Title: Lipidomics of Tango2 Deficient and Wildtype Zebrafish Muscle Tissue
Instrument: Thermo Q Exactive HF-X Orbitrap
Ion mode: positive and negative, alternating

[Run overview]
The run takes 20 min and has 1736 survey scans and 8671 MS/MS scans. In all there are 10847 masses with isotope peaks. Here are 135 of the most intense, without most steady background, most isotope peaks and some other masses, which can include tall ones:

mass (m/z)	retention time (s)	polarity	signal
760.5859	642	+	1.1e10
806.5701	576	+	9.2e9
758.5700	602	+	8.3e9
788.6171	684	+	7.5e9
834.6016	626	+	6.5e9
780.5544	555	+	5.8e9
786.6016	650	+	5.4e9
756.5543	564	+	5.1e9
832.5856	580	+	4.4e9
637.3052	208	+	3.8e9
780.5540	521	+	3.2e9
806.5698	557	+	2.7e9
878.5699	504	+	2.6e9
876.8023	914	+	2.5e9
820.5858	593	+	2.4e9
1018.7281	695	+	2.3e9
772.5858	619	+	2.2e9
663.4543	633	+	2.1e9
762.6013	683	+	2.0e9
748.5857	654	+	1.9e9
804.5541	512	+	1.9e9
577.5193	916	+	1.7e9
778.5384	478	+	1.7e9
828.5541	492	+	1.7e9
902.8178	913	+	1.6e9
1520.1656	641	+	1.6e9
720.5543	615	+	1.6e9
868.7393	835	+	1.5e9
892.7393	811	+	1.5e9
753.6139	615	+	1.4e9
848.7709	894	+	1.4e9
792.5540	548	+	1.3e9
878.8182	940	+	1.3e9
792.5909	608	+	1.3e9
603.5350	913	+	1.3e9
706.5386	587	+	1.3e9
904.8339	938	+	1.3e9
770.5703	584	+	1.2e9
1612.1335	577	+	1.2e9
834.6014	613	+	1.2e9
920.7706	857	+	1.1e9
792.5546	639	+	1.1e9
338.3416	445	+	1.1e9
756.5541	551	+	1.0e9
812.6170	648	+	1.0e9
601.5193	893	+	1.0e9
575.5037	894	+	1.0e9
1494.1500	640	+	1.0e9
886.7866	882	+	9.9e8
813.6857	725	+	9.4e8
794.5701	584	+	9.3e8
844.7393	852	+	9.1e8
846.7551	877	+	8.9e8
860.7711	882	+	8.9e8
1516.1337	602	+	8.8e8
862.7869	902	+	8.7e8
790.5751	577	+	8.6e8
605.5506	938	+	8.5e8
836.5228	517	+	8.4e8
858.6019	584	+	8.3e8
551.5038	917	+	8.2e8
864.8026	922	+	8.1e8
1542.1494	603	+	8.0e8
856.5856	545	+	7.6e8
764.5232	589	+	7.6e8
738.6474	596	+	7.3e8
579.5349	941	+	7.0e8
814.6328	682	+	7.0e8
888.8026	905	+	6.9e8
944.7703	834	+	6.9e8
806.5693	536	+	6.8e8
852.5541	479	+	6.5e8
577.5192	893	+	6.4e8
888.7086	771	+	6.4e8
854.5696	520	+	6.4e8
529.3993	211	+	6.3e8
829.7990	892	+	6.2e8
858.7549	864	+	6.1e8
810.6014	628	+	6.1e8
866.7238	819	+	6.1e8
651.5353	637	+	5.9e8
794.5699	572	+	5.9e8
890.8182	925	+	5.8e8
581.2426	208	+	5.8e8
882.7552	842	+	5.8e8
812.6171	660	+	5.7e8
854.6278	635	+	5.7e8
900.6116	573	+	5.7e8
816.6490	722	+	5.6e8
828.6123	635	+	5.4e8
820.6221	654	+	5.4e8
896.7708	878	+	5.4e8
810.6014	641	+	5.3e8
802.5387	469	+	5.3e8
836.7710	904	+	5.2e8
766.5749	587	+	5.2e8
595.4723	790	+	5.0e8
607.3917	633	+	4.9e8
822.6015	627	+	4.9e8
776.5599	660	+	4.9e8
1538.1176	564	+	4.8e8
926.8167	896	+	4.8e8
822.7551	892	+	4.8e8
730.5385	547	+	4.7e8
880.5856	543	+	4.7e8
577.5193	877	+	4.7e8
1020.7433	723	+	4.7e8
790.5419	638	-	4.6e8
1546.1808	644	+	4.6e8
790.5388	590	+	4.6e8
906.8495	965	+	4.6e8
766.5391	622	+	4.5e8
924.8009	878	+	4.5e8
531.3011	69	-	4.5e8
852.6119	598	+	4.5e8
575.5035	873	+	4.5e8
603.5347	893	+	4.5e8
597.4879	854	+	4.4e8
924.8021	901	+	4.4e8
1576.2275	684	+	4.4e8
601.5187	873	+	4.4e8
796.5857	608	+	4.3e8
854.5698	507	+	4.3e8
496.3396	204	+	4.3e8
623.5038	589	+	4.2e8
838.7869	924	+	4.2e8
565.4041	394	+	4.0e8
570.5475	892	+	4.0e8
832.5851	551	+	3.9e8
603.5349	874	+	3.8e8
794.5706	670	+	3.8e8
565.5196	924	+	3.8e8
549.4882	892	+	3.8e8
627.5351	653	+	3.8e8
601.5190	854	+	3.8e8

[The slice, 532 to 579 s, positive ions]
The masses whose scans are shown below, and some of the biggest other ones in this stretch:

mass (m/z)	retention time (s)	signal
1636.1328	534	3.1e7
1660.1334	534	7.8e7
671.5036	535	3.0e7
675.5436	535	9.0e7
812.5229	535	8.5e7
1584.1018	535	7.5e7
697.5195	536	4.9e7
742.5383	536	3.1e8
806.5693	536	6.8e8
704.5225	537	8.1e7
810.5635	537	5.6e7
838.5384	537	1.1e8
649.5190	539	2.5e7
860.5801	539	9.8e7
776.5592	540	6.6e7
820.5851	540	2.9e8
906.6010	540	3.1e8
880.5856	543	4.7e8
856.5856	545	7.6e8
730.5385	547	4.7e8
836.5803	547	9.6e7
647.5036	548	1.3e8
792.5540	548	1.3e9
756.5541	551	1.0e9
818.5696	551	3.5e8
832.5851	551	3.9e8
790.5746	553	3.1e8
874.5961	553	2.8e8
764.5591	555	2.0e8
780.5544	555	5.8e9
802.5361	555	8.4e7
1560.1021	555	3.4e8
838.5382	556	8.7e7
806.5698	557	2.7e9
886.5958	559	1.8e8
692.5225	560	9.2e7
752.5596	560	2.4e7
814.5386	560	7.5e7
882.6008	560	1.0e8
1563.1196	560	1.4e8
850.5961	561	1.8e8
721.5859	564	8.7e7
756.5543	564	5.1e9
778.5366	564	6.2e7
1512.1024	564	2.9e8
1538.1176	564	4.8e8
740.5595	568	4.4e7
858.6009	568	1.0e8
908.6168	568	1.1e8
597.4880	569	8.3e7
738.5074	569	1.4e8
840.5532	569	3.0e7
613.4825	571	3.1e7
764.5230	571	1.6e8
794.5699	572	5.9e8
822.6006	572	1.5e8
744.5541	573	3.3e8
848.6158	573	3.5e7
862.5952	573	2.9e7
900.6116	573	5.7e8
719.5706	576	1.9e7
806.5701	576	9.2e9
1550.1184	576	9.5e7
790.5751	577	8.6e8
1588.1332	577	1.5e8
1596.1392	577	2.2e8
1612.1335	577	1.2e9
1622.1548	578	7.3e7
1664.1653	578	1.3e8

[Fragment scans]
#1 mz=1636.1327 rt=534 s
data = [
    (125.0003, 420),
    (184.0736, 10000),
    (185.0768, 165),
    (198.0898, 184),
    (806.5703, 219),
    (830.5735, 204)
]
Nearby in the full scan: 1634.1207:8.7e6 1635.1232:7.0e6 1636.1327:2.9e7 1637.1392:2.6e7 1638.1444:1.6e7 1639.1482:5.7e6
Ion formula probably C94H161N2O16P2+.
Peak formulas, by exact mass:
- 125.0003 C2H6O4P+
- 184.0736 C5H15NO4P+

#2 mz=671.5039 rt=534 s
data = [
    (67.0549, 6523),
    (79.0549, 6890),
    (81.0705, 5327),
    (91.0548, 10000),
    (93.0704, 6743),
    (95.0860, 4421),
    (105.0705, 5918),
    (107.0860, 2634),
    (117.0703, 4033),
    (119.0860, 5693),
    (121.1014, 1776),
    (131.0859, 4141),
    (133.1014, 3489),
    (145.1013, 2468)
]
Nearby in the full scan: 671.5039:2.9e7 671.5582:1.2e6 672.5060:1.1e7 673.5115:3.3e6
Ion formula probably C45H67O4+.
Peak formulas, by exact mass:
- 67.0549 C5H7+
- 79.0549 C6H7+
- 81.0705 C6H9+
- 91.0548 C7H7+
- 93.0704 C7H9+
- 95.0860 C7H11+
- 105.0705 C8H9+
- 107.0860 C8H11+
- 117.0703 C9H9+
- 119.0860 C9H11+
- 121.1014 C9H13+
- 131.0859 C10H11+
- 133.1014 C10H13+
- 145.1013 C11H13+

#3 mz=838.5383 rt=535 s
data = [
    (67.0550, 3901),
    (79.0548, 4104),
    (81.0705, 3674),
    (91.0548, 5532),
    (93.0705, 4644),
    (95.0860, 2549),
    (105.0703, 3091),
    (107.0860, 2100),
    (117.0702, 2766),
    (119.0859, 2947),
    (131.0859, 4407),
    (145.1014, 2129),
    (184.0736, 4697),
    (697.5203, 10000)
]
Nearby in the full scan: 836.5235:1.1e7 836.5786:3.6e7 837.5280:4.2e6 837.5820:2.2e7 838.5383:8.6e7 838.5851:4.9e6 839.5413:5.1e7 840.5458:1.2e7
The ion is C49H77NO8P+. (p = 0.92).
Peak formulas, by exact mass:
- 67.0550 C5H7+
- 79.0548 C6H7+
- 81.0705 C6H9+
- 91.0548 C7H7+
- 93.0705 C7H9+
- 95.0860 C7H11+
- 105.0703 C8H9+
- 107.0860 C8H11+
- 117.0702 C9H9+
- 119.0859 C9H11+
- 131.0859 C10H11+
- 145.1014 C11H13+
- 184.0736 C5H15NO4P+

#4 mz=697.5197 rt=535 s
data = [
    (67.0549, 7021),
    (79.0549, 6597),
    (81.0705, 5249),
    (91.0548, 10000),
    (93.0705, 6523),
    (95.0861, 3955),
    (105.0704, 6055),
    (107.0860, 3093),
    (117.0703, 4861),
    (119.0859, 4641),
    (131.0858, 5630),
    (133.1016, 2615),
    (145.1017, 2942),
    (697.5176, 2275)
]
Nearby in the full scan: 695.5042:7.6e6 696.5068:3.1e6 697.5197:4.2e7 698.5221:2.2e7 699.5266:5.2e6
Fragments with one fitting formula: 145.1017 C11H13+, 133.1016 C10H13+, 131.0858 C10H11+, 119.0859 C9H11+, 117.0703 C9H9+, 107.0860 C8H11+, 105.0704 C8H9+, 95.0861 C7H11+, 93.0705 C7H9+, 91.0548 C7H7+, 81.0705 C6H9+, 79.0549 C6H7+, 67.0549 C5H7+.

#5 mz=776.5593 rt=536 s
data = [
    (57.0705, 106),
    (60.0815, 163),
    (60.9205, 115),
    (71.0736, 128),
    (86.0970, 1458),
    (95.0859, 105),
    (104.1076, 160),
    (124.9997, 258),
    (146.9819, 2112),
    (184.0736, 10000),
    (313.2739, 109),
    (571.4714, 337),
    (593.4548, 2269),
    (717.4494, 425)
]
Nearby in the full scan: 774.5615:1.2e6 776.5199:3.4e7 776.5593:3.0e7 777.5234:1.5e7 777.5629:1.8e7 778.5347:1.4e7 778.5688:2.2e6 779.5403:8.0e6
C45H79NO7P+; most likely C45H78NO7P as [M+H]+. No structure assigned. (p = 0.91) Likely class: Glycerophospholipids. The spectrum may be mixed.
Peak formulas, by exact mass:
- 86.0970 C5H12N+
- 184.0736 C5H15NO4P+
- 593.4548 C32H66O7P+ (C13H13N lost)

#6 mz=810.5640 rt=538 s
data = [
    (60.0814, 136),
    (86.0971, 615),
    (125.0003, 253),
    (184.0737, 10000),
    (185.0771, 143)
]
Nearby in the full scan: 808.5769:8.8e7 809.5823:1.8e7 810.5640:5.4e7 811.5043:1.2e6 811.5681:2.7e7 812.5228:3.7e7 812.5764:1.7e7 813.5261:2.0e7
Ion formula probably C45H81NO9P+.
Peak formulas, by exact mass:
- 86.0971 C5H12N+
- 184.0737 C5H15NO4P+

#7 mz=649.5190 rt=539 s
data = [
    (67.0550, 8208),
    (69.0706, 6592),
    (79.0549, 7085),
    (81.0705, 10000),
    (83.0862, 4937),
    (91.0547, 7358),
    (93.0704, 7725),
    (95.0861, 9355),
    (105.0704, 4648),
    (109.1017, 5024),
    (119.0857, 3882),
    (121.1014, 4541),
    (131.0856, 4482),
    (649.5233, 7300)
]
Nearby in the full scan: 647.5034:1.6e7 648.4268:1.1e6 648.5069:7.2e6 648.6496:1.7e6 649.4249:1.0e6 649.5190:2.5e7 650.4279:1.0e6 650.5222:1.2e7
C43H69O4+; most likely C43H70O5 as [M+H-H2O]+. No structure assigned. (p = 0.88). Likely class: Glycerolipids.
Peak formulas, by exact mass:
- 67.0550 C5H7+
- 69.0706 C5H9+
- 79.0549 C6H7+
- 81.0705 C6H9+
- 83.0862 C6H11+
- 91.0547 C7H7+
- 93.0704 C7H9+
- 95.0861 C7H11+
- 105.0704 C8H9+
- 109.1017 C8H13+
- 119.0857 C9H11+
- 121.1014 C9H13+
- 131.0856 C10H11+
- 649.5233 C43H69O4+ (precursor)

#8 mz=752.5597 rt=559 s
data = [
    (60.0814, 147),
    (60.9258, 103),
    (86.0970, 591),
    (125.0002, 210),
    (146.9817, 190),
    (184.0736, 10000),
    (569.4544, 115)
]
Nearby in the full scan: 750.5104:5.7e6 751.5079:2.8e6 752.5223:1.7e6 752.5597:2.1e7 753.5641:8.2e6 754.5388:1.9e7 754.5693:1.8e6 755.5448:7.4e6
The ion is C43H79NO7P+. (p = 0.99).
Peak formulas, by exact mass:
- 86.0970 C5H12N+
- 184.0736 C5H15NO4P+

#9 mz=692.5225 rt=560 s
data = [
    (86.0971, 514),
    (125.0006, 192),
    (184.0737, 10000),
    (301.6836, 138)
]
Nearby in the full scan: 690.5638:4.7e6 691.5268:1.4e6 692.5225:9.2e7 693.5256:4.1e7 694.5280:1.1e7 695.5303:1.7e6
Lipid PC 29:0 (C37H74NO8P, [M+H]+); chains and positions are not fixed. (p = 0.98).
Peak formulas, by exact mass:
- 86.0971 C5H12N+
- 184.0737 C5H15NO4P+

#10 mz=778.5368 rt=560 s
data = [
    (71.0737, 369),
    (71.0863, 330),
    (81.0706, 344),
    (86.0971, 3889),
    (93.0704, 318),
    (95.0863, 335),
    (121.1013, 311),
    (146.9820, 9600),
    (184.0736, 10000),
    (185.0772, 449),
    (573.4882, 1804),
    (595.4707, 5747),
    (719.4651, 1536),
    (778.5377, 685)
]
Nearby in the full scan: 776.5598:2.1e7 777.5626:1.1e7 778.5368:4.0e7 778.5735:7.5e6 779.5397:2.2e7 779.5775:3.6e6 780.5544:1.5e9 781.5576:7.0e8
The ion is C42H78NNaO8P+. (p = 0.97). Likely class: Glycerophospholipids.
Peak formulas, by exact mass:
- 86.0971 C5H12N+
- 146.9820 C2H5NaO4P+
- 719.4651 C39H69NaO8P+ (C3H9N lost)
- 778.5377 C42H78NNaO8P+ (precursor)

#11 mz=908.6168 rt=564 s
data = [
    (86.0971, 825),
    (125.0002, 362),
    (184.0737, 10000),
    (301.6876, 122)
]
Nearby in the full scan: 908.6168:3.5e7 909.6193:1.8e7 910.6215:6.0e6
A weak lead: PC 46:11, C54H86NO8P, [M+H]+. (p = 0.64).
Peak formulas, by exact mass:
- 86.0971 C5H12N+
- 184.0737 C5H15NO4P+

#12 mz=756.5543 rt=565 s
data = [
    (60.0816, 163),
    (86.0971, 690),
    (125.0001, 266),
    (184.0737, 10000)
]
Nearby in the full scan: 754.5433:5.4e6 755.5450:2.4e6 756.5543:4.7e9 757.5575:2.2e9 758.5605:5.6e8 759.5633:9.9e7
Comes out with scan 10, and the two masses fit one molecule, C42H78NO8P, as [M+Na]+ there and [M+H]+ here. The ion is then C42H79NO8P+.
Peak formulas, by exact mass:
- 86.0971 C5H12N+
- 184.0737 C5H15NO4P+

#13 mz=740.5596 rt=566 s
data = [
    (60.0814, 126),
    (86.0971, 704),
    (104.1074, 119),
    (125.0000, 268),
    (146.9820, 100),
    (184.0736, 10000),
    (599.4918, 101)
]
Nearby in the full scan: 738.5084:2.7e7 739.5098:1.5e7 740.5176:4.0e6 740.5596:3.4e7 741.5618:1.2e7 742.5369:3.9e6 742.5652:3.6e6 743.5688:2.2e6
Level 3: PC O-34:4 | C42H78NO7P | [M+H]+. Sum composition; the individual chains are not resolved.
Peak formulas, by exact mass:
- 86.0971 C5H12N+
- 184.0736 C5H15NO4P+

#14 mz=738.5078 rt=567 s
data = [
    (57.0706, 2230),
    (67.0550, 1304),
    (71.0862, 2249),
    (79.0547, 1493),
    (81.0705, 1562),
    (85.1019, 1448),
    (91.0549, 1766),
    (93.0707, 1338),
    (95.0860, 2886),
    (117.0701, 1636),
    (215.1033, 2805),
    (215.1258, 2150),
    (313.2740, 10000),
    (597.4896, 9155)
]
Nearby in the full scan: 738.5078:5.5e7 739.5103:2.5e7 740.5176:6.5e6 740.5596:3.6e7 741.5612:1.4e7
The ion is C41H73NO8P+. (p = 1.00). Likely class: Glycerophospholipids.
Peak formulas, by exact mass:
- 57.0706 C4H9+
- 67.0550 C5H7+
- 71.0862 C5H11+
- 79.0547 C6H7+
- 81.0705 C6H9+
- 85.1019 C6H13+
- 91.0549 C7H7+
- 93.0707 C7H9+
- 95.0860 C7H11+
- 117.0701 C9H9+
- 313.2740 C19H37O3+
- 597.4896 C39H65O4+ (C2H8NO4P lost)

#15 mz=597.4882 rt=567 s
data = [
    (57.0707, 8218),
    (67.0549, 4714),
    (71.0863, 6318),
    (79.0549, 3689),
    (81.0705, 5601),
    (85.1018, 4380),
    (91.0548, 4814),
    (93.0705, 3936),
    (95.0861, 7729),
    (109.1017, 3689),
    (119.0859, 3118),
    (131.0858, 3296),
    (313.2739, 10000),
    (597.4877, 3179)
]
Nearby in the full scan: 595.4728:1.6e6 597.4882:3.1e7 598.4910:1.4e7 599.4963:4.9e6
The ion is C39H65O4+. (p = 0.93).
Peak formulas, by exact mass:
- 57.0707 C4H9+
- 67.0549 C5H7+
- 71.0863 C5H11+
- 79.0549 C6H7+
- 81.0705 C6H9+
- 85.1018 C6H13+
- 91.0548 C7H7+
- 93.0705 C7H9+
- 95.0861 C7H11+
- 109.1017 C8H13+
- 119.0859 C9H11+
- 131.0858 C10H11+
- 313.2739 C19H37O3+
- 597.4877 C39H65O4+ (precursor)

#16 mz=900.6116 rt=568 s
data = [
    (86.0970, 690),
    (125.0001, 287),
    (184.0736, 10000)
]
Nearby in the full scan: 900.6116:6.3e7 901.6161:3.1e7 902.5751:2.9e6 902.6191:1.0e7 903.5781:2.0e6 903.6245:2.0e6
Ion formula probably C52H87NO9P+. (p = 0.71).
Peak formulas, by exact mass:
- 86.0970 C5H12N+
- 184.0736 C5H15NO4P+

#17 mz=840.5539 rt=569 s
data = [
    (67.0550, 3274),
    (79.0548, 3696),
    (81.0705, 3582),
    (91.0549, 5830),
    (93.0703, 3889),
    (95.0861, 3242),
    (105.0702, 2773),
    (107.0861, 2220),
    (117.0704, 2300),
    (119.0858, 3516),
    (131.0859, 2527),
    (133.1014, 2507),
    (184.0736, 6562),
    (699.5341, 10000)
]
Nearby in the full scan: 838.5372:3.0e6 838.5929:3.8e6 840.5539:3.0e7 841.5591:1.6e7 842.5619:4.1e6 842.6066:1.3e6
The ion is C49H79NO8P+. (p = 1.00). Likely class: Glycerophospholipids.
Peak formulas, by exact mass:
- 67.0550 C5H7+
- 79.0548 C6H7+
- 81.0705 C6H9+
- 91.0549 C7H7+
- 93.0703 C7H9+
- 95.0861 C7H11+
- 105.0702 C8H9+
- 107.0861 C8H11+
- 117.0704 C9H9+
- 119.0858 C9H11+
- 131.0859 C10H11+
- 133.1014 C10H13+
- 184.0736 C5H15NO4P+

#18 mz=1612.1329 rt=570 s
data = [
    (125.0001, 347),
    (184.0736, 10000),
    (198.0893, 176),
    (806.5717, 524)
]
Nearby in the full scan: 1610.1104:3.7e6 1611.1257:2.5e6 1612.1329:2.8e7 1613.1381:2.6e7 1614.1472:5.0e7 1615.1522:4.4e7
A weak lead: PC 38:6, C46H80NO8P, [2M+H]+. This ion alone may not settle the call. (p = 0.70).
Peak formulas, by exact mass:
- 184.0736 C5H15NO4P+

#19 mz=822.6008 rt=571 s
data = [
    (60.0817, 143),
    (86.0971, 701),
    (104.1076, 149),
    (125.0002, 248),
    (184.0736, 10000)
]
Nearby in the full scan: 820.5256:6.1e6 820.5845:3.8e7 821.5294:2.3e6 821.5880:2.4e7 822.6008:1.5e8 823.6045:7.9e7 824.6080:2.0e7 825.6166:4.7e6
The ion is C47H85NO8P+. (p = 0.99).
Peak formulas, by exact mass:
- 86.0971 C5H12N+
- 184.0736 C5H15NO4P+

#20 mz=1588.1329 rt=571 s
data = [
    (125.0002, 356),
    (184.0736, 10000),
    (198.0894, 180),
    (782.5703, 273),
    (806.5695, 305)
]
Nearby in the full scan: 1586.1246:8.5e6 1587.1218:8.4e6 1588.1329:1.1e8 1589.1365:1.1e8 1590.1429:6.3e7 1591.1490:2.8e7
Ion formula probably C90H161N2O16P2+.
Peak formulas, by exact mass:
- 184.0736 C5H15NO4P+

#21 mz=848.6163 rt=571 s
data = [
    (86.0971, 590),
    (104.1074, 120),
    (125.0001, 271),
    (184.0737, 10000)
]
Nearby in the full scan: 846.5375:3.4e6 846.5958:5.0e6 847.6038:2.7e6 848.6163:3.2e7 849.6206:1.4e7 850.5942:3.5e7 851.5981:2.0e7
C49H87NO8P+; most likely C49H86NO8P as [M+H]+. No structure assigned. (p = 0.97).
Peak formulas, by exact mass:
- 86.0971 C5H12N+
- 184.0737 C5H15NO4P+

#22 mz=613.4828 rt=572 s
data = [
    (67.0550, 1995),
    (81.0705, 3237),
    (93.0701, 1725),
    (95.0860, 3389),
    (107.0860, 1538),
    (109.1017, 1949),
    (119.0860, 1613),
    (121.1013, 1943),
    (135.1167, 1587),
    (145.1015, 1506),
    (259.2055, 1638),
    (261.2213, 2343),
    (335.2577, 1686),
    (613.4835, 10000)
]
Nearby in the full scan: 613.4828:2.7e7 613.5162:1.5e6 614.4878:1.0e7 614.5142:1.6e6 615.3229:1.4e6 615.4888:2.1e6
Ion formula probably C39H65O5+.
Peak formulas, by exact mass:
- 67.0550 C5H7+
- 81.0705 C6H9+
- 93.0701 C7H9+
- 95.0860 C7H11+
- 107.0860 C8H11+
- 109.1017 C8H13+
- 119.0860 C9H11+
- 121.1013 C9H13+
- 135.1167 C10H15+
- 145.1015 C11H13+
- 259.2055 C18H27O+
- 261.2213 C18H29O+
- 613.4835 C39H65O5+ (precursor)

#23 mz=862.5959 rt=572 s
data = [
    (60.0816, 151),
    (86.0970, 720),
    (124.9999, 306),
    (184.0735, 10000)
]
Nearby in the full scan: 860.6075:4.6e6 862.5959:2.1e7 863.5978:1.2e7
Ion formula probably C49H85NO9P+. This ion alone may not settle the call. (p = 0.51).
Peak formulas, by exact mass:
- 86.0970 C5H12N+
- 184.0735 C5H15NO4P+

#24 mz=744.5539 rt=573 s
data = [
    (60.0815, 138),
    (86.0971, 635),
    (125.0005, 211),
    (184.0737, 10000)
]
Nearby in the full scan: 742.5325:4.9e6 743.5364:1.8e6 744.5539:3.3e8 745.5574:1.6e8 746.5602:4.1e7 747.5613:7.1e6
C41H79NO8P+; most likely C41H78NO8P as [M+H]+. No structure assigned. (p = 1.00). Likely class: Glycerophospholipids.
Peak formulas, by exact mass:
- 86.0971 C5H12N+
- 184.0737 C5H15NO4P+

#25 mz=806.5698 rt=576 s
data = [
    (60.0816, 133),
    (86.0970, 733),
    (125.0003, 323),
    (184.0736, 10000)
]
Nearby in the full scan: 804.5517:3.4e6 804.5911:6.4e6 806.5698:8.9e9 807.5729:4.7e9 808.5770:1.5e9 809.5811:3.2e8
Elutes with scan 18, and together they fit one molecule, C46H80NO8P, as [2M+H]+ there and [M+H]+ here. Lipid PC 38:6 (C46H80NO8P, [M+H]+); chains and positions are not fixed. (p = 0.98).
Peak formulas, by exact mass:
- 86.0970 C5H12N+
- 184.0736 C5H15NO4P+

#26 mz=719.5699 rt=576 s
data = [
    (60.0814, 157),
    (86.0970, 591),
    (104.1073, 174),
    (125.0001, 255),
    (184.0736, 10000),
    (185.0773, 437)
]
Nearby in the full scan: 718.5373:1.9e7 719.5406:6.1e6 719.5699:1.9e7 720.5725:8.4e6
C39H80N2O7P+; most likely C39H79N2O7P as [M+H]+. No structure assigned. (p = 0.91).
Peak formulas, by exact mass:
- 86.0970 C5H12N+
- 184.0736 C5H15NO4P+

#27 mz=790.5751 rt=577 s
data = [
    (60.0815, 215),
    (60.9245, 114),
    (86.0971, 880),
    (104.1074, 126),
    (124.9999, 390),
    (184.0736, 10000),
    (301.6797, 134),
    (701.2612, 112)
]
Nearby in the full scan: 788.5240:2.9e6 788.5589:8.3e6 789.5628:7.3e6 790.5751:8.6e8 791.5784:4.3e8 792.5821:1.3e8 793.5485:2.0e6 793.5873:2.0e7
ether phosphatidylcholine; PC O-38:7; C46H80NO7P; [M+H]+.
Peak formulas, by exact mass:
- 86.0971 C5H12N+
- 184.0736 C5H15NO4P+

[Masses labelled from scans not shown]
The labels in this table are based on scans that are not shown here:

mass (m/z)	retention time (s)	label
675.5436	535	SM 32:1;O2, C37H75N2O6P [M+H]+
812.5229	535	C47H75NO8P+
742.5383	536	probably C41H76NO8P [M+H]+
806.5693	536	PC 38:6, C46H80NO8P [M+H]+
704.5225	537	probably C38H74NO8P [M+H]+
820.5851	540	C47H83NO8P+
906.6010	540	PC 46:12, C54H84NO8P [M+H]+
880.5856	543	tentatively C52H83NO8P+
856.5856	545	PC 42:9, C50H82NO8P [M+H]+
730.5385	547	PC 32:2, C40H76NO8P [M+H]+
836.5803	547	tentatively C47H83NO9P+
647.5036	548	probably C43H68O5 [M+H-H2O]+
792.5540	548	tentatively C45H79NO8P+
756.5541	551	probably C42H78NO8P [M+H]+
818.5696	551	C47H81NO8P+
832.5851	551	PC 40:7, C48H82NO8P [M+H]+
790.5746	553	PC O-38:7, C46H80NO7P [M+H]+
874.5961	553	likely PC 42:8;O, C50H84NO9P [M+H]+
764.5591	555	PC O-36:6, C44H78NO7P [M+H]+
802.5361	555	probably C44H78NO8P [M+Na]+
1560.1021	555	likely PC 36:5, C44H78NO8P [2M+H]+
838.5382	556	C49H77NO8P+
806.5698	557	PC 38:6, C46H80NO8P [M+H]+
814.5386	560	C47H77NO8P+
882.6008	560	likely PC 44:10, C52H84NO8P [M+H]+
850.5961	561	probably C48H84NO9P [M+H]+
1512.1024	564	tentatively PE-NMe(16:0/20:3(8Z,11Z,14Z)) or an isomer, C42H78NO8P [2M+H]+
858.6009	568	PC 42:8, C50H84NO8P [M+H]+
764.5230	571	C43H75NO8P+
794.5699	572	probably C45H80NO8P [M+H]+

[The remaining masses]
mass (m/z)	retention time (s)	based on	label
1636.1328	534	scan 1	tentatively C94H161N2O16P2+
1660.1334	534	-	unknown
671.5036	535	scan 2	tentatively C45H67O4+
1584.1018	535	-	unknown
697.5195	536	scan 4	unknown
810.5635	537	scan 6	tentatively C45H81NO9P+
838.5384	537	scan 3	C49H77NO8P+
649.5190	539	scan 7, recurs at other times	probably C43H70O5 [M+H-H2O]+ (perhaps background, or a peak's tail)
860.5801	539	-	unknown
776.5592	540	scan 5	probably C45H78NO7P [M+H]+ (the spectrum may be mixed)
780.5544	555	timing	probably [M+H]+ of the molecule that gives 1560.1021 (likely PC 36:5)
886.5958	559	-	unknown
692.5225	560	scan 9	PC 29:0, C37H74NO8P [M+H]+
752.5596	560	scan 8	C43H79NO7P+
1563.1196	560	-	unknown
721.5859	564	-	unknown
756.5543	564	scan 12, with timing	probably [M+H]+ of the molecule that gives 1512.1024 (tentatively PE-NMe(16:0/20:3(8Z,11Z,14Z)) or an isomer)
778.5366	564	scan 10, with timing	probably [M+Na]+ of the molecule that gives 1512.1024 (tentatively PE-NMe(16:0/20:3(8Z,11Z,14Z)) or an isomer)
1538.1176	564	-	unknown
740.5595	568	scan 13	PC O-34:4, C42H78NO7P [M+H]+
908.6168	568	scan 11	tentatively PC 46:11, C54H86NO8P [M+H]+
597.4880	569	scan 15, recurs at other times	C39H65O4+ (perhaps background, or a peak's tail)
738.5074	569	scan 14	C41H73NO8P+
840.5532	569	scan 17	C49H79NO8P+
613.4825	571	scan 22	tentatively C39H65O5+
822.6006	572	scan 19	C47H85NO8P+
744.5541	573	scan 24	probably C41H78NO8P [M+H]+
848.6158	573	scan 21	probably C49H86NO8P [M+H]+
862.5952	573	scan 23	tentatively C49H85NO9P+
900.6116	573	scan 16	tentatively C52H87NO9P+
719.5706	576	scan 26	probably C39H79N2O7P [M+H]+
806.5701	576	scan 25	PC 38:6, C46H80NO8P [M+H]+
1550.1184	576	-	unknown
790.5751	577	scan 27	PC O-38:7, C46H80NO7P [M+H]+
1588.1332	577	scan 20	tentatively C90H161N2O16P2+
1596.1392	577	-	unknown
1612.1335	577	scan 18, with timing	probably [2M+H]+ of the molecule that gives 806.5701 (PC 38:6)
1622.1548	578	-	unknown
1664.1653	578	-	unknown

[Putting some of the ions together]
- At 555 s, 2 masses probably come from one molecule, likely PC 36:5 (C44H78NO8P): 1560.1021 [2M+H]+ and 780.5544 [M+H]+.
- At 564 s, 3 masses probably come from one molecule, tentatively PE-NMe(16:0/20:3(8Z,11Z,14Z)) or an isomer (C42H78NO8P): 1512.1024 [2M+H]+, 756.5543 [M+H]+ and 778.5366 [M+Na]+.
- At 576 s, 2 masses probably come from one molecule, PC 38:6 (C46H80NO8P): 806.5701 [M+H]+ and 1612.1335 [2M+H]+.